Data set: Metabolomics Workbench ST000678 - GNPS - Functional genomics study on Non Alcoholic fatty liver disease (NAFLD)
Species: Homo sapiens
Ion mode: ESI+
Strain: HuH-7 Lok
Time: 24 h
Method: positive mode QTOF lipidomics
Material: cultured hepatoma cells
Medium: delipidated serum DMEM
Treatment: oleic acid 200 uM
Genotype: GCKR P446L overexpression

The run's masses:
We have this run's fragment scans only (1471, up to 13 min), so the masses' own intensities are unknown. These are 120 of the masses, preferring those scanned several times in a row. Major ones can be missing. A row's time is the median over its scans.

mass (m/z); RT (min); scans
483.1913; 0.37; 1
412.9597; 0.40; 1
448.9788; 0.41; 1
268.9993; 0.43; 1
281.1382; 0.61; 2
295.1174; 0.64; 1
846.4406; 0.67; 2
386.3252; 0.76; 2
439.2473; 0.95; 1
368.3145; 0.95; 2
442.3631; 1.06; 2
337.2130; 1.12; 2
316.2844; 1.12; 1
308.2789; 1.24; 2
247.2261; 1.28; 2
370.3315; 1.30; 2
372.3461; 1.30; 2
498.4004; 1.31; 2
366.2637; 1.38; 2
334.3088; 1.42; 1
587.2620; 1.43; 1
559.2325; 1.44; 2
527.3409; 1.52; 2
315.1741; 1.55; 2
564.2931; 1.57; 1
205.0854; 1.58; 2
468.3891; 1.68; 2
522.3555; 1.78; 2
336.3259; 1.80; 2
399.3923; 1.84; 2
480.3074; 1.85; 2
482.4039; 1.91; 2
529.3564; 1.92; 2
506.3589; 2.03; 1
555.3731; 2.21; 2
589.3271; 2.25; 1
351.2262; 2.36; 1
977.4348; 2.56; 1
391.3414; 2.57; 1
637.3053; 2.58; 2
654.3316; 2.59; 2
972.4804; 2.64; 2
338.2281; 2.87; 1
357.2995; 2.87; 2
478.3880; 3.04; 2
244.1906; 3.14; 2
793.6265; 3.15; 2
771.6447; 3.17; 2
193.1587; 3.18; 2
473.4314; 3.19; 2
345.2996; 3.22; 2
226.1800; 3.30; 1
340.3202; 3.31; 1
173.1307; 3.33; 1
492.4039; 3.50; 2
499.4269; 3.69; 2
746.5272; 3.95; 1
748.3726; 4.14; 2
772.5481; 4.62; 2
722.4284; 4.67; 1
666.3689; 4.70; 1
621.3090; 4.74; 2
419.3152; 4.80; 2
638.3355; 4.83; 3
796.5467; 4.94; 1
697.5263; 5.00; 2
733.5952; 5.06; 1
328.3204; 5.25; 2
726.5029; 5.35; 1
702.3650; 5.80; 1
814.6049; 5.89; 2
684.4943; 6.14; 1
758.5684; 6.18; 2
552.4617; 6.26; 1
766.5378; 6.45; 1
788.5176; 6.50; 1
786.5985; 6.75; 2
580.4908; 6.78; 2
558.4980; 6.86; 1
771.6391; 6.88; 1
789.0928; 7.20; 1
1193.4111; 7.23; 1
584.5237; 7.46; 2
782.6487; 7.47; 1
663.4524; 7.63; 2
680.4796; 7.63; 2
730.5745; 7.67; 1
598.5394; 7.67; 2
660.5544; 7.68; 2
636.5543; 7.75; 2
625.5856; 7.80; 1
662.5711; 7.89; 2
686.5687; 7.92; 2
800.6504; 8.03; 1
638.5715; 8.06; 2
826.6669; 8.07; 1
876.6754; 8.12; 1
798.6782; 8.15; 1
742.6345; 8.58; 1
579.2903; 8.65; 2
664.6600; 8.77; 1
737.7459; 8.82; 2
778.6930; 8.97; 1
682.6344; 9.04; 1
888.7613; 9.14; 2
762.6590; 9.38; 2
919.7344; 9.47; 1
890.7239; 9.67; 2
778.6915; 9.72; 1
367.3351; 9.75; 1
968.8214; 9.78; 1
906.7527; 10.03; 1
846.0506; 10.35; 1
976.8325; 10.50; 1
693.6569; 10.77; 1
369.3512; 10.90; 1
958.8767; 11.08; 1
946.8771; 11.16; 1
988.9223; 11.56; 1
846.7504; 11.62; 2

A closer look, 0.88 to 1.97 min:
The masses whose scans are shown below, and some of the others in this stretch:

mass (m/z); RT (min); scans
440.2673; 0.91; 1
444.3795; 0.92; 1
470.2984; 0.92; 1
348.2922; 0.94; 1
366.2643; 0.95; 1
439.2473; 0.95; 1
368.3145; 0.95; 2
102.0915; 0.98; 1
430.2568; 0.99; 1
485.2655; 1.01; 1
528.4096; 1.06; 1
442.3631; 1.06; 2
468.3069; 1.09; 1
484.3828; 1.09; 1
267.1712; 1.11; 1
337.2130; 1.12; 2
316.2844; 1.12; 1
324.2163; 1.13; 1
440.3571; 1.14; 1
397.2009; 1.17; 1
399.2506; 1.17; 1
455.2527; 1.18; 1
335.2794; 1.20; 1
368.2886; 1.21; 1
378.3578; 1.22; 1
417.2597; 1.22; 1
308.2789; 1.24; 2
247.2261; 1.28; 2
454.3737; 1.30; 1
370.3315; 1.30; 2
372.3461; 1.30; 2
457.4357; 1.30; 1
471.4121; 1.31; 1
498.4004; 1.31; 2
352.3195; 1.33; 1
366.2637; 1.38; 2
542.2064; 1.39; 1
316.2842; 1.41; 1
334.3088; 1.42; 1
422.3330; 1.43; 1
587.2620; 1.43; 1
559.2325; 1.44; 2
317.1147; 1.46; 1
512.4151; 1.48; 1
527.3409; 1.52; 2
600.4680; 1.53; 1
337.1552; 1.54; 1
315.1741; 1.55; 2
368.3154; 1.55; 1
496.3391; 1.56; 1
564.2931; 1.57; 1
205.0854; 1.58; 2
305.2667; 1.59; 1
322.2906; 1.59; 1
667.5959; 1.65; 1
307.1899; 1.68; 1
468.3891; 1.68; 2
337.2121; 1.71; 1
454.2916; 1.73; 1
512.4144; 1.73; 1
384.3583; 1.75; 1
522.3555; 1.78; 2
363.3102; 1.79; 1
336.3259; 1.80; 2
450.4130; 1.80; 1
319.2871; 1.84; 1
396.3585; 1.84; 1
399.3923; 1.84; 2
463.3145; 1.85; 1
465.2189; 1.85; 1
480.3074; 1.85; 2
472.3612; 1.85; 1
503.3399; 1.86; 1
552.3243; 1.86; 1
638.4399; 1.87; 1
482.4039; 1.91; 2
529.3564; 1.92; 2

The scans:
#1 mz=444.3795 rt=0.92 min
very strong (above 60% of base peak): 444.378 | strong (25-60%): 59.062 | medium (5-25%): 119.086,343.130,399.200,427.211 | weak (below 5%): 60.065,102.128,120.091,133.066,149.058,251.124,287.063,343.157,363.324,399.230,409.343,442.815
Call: Small ions: 119.086 C9H11+, 102.128 C6H16N+.

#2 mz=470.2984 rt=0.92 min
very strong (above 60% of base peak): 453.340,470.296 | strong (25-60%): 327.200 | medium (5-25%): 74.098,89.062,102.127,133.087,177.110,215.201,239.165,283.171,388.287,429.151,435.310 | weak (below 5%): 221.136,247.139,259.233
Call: Small ions: 133.087 C6H13O3+, 102.127 C6H16N+.

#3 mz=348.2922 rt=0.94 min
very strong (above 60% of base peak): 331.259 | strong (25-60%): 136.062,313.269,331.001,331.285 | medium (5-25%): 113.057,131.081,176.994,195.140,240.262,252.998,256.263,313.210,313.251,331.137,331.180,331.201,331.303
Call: Small ions: 131.081 C5H11N2O2+.

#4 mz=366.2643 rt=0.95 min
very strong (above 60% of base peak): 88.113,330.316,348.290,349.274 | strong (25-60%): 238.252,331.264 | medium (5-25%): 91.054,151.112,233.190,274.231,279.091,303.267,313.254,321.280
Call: Best ion formula, uncertain: C21H36NO4+. A better scan would help confirm this.

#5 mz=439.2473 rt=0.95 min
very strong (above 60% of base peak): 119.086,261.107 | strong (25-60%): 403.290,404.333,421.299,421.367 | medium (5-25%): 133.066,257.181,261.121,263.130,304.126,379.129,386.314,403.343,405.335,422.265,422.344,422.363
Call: Best ion formula, uncertain: C27H35O5+.

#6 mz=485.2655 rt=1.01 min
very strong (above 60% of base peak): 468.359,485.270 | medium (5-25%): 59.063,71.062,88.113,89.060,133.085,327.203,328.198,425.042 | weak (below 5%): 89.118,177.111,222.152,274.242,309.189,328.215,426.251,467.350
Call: Small ions: 89.060 C4H9O2+, 88.113 C5H14N+.

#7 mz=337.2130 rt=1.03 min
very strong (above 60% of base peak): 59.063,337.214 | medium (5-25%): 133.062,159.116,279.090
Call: Best ion formula, uncertain: C18H34KO3+. This ion alone may not settle the call.

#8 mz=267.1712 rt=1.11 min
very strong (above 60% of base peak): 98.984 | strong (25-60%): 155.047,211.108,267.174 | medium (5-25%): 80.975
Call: Tributyl phosphate, CCCCOP(=O)(OCCCC)OCCCC; C12H27O4P, [M+H]+. No standard was run. Class: Organic phosphoric acids and derivatives.
Possible structures for C12H27O4P [M+H]+ (probability): Tributyl phosphate, CCCCOP(=O)(OCCCC)OCCCC 92%; something else 8%
Peak assignments: 267.174 = C12H28O4P+ (precursor); 211.108 = C8H20O4P+ from *OP(=O)(OCCCC)OCCCC; 155.047 = C4H12O4P+; 98.984 = H4O4P+

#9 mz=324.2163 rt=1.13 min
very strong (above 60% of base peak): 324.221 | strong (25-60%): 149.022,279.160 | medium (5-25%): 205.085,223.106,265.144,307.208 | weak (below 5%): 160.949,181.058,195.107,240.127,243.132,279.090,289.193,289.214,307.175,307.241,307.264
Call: Candidate ion formulas, none certain: C18H30NO4+, score 0.21. Mass differences fit C2H7N to 279.160, C3H9N to 265.144.

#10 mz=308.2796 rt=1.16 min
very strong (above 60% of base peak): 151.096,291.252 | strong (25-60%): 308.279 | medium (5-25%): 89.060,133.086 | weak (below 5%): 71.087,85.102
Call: Best ion formula, uncertain: C16H38NO4+.
Possible structures for C16H34O4 [M+NH4]+ (probability): 2-[2-(2-decoxyethoxy)ethoxy]ethanol, CCCCCCCCCCOCCOCCOCCO 20%; 2-[2-[2-(3-methylnonoxy)ethoxy]ethoxy]ethanol, CCCCCCC(C)CCOCCOCCOCCO 4%; 2-[2-[2-(8-methylnonoxy)ethoxy]ethoxy]ethanol, CC(C)CCCCCCCOCCOCCOCCO 4%; 2-[2-[2-(2-methylnonoxy)ethoxy]ethoxy]ethanol, CCCCCCCC(C)COCCOCCOCCO 3%; something else 69%
Peak assignments: 308.279 = C16H38NO4+ (precursor); 291.252 = C16H35O4+ loss of NH3; 151.096 = C6H15O4+

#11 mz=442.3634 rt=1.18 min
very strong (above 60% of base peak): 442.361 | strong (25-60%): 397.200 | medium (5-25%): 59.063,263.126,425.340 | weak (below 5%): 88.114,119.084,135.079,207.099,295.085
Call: Best ion formula, uncertain: C22H50NO7+. The selected precursor is its M+2 isotope peak.

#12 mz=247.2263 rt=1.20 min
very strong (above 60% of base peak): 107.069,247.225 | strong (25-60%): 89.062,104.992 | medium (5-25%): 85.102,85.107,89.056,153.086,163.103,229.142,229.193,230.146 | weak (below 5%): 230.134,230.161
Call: Best ion formula, uncertain: C14H31O3+.

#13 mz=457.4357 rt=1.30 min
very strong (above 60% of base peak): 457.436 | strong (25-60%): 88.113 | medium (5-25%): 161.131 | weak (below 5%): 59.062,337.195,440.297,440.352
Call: Candidate ion formulas, none certain: C27H57N2O3+, score 0.17. Small ions: 88.113 C5H14N+.

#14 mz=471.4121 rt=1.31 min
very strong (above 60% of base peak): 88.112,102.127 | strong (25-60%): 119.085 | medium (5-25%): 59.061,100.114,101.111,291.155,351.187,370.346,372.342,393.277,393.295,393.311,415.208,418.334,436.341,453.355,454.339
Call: Small ions: 119.085 C9H11+, 102.127 C6H16N+, 88.112 C5H14N+.

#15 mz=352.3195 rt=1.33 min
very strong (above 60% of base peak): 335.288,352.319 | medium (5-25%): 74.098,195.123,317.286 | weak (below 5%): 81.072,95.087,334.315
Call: Best ion formula, uncertain: C22H42NO2+. The call may need more than this one scan.

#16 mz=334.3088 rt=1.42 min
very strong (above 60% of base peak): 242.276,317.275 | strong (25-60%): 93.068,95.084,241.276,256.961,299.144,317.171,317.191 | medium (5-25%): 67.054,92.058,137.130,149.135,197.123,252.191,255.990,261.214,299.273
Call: Mass differences fit H2O + NH3 to 299.273. Small ions: 67.054 C5H7+.

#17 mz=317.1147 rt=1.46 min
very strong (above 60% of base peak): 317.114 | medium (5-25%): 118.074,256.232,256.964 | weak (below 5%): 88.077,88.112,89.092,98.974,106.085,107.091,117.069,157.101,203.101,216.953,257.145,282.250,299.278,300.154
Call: Best ion formula, uncertain: C16H22KO4+. This ion alone may not settle the call.

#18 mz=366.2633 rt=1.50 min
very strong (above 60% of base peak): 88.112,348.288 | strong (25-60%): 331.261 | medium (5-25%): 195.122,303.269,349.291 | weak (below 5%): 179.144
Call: Best ion formula, uncertain: C21H36NO4+.

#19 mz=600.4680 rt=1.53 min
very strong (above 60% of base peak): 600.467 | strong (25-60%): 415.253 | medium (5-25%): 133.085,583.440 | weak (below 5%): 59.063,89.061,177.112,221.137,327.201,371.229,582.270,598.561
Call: [M+NH4]+ of C30H62O10; probably Polidocanol, CCCCCCCCCCCCOCCOCCOCCOCCOCCOCCOCCOCCOCCO or a near isomer. Class: Organooxygen compounds.
Peak assignments: 600.467 = C30H66NO10+ (precursor); 583.440 = C30H63O10+ loss of NH3; 415.253 = C18H39O10+; 371.229 = C16H35O9+; 327.201 = C14H31O8+; 221.137 = C10H21O5+; 177.112 = C8H17O4+; 133.085 = C6H13O3+; 89.061 = C4H9O2+

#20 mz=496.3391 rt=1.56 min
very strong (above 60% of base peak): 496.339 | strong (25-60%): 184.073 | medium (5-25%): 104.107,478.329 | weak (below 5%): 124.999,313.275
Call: Level 3: LPC 16:0 | C24H50NO7P | [M+H]+.
Peak assignments: 496.339 = C24H51NO7P+ (precursor); 478.329 = C24H49NO6P+ loss of H2O; 313.275 = C19H37O3+; 184.073 = C5H15NO4P+; 124.999 = C2H6O4P+; 104.107 = C5H14NO+

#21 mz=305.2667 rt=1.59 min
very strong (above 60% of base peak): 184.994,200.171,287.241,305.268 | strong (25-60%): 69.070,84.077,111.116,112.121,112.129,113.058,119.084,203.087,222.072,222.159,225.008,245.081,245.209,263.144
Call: Small ions: 69.070 C5H9+.

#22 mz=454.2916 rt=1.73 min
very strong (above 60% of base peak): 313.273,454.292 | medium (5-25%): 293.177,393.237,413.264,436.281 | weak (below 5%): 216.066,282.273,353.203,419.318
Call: lysophosphatidylethanolamine; LPE 16:0; C21H44NO7P; [M+H]+.
Peak assignments: 454.292 = C21H45NO7P+ (precursor); 436.281 = C21H43NO6P+ loss of H2O; 413.264 = C19H42O7P+ loss of C2H3N; 393.237 = C19H38O6P+ loss of C2H7NO; 313.273 = C19H37O3+

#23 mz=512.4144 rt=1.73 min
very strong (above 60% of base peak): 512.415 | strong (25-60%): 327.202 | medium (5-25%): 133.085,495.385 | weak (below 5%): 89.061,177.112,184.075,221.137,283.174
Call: Likely formula C26H54O8 ([M+NH4]+, ion C26H58NO8+). Class: Organooxygen compounds.
Possible structures for C26H54O8 [M+NH4]+ (probability): Dodecylheptaglycol, CCCCCCCCCCCCOCCOCCOCCOCCOCCOCCOCCO 18%; CCCCCCCCCCC(C)OCCOCCOCCOCCOCCOCCOCCO (in silico) 7%; CCCCCCCC(CCCC)OCCOCCOCCOCCOCCOCCOCCO 6%; something else 69%
Peak assignments: 512.415 = C26H58NO8+ (precursor); 495.385 = C26H55O8+ loss of NH3; 327.202 = C14H31O8+; 283.174 = C12H27O7+; 221.137 = C10H21O5+; 177.112 = C8H17O4+; 133.085 = C6H13O3+

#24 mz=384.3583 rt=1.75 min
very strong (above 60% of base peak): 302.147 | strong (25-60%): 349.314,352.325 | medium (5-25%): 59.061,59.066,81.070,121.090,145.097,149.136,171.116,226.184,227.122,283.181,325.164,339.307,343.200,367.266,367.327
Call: Small ions: 145.097 C6H13N2O2+, 81.070 C6H9+, 59.061 C2H7N2+.

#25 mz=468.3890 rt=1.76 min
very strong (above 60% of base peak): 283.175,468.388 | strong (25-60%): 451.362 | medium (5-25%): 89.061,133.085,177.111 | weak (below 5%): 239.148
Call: Likely formula C24H50O7 ([M+NH4]+, ion C24H54NO7+). Class: Organooxygen compounds.
Possible structures for C24H50O7 [M+NH4]+ (probability): Hexaethylene glycol monododecyl ether, CCCCCCCCCCCCOCCOCCOCCOCCOCCOCCO 45%; CCCCCCCCCCC(C)OCCOCCOCCOCCOCCOCCO (in silico) 4%; CCCCCCCC(CCCC)OCCOCCOCCOCCOCCOCCO 3%; something else 48%
Peak assignments: 468.388 = C24H54NO7+ (precursor); 451.362 = C24H51O7+ loss of NH3; 283.175 = C12H27O7+; 239.148 = C10H23O6+

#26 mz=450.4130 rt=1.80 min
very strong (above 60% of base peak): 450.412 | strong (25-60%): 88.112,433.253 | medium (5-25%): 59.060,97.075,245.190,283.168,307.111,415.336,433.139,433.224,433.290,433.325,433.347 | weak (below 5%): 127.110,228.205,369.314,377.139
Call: Small ions: 88.112 C5H14N+, 59.060 C2H7N2+.

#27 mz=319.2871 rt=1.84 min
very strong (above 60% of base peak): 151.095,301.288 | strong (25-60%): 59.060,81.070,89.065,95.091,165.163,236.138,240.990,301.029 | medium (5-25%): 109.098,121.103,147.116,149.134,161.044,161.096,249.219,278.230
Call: Small ions: 81.070 C6H9+, 59.060 C2H7N2+.

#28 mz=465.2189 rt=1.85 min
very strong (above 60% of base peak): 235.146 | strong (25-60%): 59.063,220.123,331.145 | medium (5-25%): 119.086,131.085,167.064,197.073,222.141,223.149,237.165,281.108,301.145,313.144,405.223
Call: Small ions: 131.085 C10H11+, 119.086 C9H11+.

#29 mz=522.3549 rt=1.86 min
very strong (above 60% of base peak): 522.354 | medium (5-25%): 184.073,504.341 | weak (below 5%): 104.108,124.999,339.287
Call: Fragments are those of a lysophosphatidylcholine. Mass fits LPC 18:1, C26H52NO7P, as [M+H]+.
Peak assignments: 522.354 = C26H53NO7P+ (precursor); 504.341 = C26H51NO6P+ loss of H2O; 339.287 = C21H39O3+; 184.073 = C5H15NO4P+; 124.999 = C2H6O4P+; 104.108 = C5H14NO+

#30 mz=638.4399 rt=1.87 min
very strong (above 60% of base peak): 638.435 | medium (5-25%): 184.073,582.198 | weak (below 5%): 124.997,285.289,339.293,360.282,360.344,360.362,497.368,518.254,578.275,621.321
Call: Tentatively the lipid PS O-26:0 (C32H64NO9P, [M+H]+).

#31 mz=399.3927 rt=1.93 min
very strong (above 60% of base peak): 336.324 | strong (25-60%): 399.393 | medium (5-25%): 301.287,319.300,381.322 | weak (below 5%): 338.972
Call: Candidate ion formulas, none certain: C24H51N2O2+, score 0.19.

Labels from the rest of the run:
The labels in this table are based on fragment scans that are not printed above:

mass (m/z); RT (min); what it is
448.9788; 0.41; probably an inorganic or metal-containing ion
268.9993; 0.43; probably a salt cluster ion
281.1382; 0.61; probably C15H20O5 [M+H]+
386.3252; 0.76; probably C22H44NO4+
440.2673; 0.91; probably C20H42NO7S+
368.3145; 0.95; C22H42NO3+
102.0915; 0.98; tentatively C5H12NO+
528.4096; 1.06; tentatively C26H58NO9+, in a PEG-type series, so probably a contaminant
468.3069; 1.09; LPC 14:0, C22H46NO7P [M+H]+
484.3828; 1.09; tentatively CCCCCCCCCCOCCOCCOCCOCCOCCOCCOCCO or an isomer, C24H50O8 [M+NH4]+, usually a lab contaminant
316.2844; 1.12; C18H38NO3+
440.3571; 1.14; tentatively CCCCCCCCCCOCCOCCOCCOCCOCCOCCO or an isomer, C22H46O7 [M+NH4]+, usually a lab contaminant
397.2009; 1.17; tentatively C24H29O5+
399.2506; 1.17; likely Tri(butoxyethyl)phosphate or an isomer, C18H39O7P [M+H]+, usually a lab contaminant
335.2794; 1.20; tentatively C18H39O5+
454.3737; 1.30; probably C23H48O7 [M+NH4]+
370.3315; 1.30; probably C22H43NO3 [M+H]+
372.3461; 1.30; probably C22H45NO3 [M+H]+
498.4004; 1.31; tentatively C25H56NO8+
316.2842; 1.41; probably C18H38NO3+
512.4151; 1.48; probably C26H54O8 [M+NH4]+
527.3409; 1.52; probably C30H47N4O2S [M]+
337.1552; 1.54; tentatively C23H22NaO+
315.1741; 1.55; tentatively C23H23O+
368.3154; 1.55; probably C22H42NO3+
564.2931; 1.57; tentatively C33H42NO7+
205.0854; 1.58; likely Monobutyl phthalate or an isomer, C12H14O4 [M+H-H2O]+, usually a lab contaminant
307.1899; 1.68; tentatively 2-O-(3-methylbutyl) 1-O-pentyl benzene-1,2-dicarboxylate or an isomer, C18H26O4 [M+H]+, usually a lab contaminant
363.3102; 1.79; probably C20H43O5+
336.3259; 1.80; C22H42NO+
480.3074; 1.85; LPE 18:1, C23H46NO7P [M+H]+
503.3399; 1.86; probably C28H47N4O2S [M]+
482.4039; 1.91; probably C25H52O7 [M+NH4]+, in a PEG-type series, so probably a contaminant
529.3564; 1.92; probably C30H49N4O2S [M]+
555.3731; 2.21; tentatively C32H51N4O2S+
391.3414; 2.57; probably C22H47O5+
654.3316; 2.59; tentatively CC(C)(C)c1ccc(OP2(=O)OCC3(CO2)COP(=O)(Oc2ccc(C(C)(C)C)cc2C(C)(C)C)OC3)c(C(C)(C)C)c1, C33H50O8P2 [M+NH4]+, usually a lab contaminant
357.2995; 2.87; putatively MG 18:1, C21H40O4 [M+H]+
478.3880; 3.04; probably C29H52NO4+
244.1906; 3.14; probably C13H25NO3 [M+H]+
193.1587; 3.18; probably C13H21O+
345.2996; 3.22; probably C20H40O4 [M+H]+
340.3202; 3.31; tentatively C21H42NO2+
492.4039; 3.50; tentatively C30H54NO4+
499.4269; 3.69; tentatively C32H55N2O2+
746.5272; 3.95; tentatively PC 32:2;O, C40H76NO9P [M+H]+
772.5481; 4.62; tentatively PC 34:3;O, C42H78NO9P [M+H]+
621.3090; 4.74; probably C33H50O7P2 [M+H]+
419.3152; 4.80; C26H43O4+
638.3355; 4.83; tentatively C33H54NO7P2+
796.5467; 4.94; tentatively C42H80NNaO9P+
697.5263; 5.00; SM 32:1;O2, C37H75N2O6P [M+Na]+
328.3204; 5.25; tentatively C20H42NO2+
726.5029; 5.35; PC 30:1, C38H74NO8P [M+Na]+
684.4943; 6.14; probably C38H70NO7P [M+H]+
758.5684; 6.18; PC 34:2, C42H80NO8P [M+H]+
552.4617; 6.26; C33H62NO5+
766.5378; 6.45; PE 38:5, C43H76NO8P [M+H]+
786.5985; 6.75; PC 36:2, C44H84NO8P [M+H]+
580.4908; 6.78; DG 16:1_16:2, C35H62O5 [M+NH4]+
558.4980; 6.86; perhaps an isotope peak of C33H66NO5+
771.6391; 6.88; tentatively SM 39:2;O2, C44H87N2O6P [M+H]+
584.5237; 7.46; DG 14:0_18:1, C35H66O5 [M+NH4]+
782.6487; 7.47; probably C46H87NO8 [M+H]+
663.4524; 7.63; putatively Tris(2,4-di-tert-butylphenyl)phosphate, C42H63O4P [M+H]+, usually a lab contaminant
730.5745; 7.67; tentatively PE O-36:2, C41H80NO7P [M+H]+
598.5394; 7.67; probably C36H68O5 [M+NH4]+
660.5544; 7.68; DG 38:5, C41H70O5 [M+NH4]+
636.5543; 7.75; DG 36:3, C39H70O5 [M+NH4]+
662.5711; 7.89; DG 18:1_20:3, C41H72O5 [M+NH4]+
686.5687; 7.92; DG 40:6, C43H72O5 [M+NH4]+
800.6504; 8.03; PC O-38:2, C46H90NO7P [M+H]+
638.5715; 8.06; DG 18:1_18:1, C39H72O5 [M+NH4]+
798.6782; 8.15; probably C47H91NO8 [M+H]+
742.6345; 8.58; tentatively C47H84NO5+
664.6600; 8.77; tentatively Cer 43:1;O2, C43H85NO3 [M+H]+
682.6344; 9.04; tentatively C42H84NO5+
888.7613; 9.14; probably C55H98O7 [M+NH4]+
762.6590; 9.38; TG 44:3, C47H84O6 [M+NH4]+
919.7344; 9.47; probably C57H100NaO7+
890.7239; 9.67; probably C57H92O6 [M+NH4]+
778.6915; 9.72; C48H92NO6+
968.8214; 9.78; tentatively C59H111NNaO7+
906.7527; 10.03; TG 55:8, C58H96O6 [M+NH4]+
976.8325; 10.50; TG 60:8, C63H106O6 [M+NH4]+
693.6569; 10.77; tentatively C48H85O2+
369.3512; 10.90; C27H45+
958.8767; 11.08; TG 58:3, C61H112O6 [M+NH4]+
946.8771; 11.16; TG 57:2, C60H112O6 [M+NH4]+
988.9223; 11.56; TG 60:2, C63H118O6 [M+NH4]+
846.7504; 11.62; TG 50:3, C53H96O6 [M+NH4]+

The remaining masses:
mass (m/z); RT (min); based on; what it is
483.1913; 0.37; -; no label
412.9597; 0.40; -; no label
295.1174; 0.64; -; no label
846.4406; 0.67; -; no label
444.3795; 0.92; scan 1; no label
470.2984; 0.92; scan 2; no label
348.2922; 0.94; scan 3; no label
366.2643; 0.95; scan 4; tentatively C21H36NO4+
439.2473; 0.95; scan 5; tentatively C27H35O5+
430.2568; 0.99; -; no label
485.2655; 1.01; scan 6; no label
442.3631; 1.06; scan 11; perhaps an isotope peak of C22H50NO7+
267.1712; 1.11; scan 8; Tributyl phosphate, C12H27O4P [M+H]+, usually a lab contaminant
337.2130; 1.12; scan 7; tentatively C18H34KO3+
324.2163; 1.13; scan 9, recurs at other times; no label (perhaps background, or a peak's tail)
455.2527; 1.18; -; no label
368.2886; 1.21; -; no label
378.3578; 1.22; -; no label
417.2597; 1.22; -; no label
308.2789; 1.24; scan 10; tentatively C16H38NO4+, in a PEG-type series, so probably a contaminant
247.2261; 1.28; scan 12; tentatively C14H31O3+
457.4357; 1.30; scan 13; no label
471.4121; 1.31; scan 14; no label
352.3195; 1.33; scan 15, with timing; probably [M+H-H2O]+ of the molecule that gives 370.3315 (C22H43NO3)
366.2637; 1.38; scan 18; tentatively C21H36NO4+
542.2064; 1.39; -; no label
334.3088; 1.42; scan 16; no label
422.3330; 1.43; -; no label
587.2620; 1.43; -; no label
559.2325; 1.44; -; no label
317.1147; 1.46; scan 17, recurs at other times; tentatively C16H22KO4+ (perhaps background, or a peak's tail)
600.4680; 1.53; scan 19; likely Polidocanol or an isomer, C30H62O10 [M+NH4]+, usually a lab contaminant
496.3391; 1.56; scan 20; LPC 16:0, C24H50NO7P [M+H]+
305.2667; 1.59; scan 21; no label
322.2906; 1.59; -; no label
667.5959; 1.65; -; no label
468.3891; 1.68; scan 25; probably C24H50O7 [M+NH4]+
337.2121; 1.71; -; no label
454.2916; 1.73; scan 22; LPE 16:0, C21H44NO7P [M+H]+
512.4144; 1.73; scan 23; probably C26H54O8 [M+NH4]+
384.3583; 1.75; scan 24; no label
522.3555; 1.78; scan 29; LPC 18:1, C26H52NO7P [M+H]+
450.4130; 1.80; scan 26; no label
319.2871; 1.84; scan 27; no label
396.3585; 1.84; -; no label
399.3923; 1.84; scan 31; no label
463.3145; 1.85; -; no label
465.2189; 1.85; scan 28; no label
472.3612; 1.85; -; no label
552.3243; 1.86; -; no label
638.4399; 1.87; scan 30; tentatively PS O-26:0, C32H64NO9P [M+H]+
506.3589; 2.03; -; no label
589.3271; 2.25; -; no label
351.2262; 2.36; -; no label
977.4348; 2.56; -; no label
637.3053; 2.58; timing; probably [M+H]+ of the molecule that gives 654.3316 (C33H50O8P2), usually a lab contaminant
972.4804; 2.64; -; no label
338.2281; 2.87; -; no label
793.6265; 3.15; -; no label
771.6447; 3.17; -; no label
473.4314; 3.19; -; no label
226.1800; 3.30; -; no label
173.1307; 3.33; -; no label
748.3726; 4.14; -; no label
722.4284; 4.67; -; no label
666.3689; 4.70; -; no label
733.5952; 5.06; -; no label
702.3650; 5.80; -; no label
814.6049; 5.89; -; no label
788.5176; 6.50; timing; probably [M+Na]+ of the molecule that gives 766.5378 (PE 38:5)
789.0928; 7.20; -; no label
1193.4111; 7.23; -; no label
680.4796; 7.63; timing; probably [M+NH4]+ of the molecule that gives 663.4524 (putatively Tris(2,4-di-tert-butylphenyl)phosphate), usually a lab contaminant
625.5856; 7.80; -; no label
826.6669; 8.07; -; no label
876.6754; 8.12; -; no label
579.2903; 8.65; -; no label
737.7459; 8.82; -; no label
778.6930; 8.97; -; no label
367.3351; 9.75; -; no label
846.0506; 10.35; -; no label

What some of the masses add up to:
- At 1.30 min, 2 masses probably come from one molecule, C22H43NO3: 370.3315 [M+H]+ and 352.3195 [M+H-H2O]+.
- At 2.59 min, 2 masses probably come from one molecule, tentatively CC(C)(C)c1ccc(OP2(=O)OCC3(CO2)COP(=O)(Oc2ccc(C(C)(C)C)cc2C(C)(C)C)OC3)c(C(C)(C)C)c1 (C33H50O8P2), usually a lab contaminant: 654.3316 [M+NH4]+ and 637.3053 [M+H]+.
- At 6.45 min, 2 masses probably come from one molecule, PE 38:5 (C43H76NO8P): 766.5378 [M+H]+ and 788.5176 [M+Na]+.
- At 7.63 min, 2 masses probably come from one molecule, putatively Tris(2,4-di-tert-butylphenyl)phosphate (C42H63O4P), usually a lab contaminant: 663.4524 [M+H]+ and 680.4796 [M+NH4]+.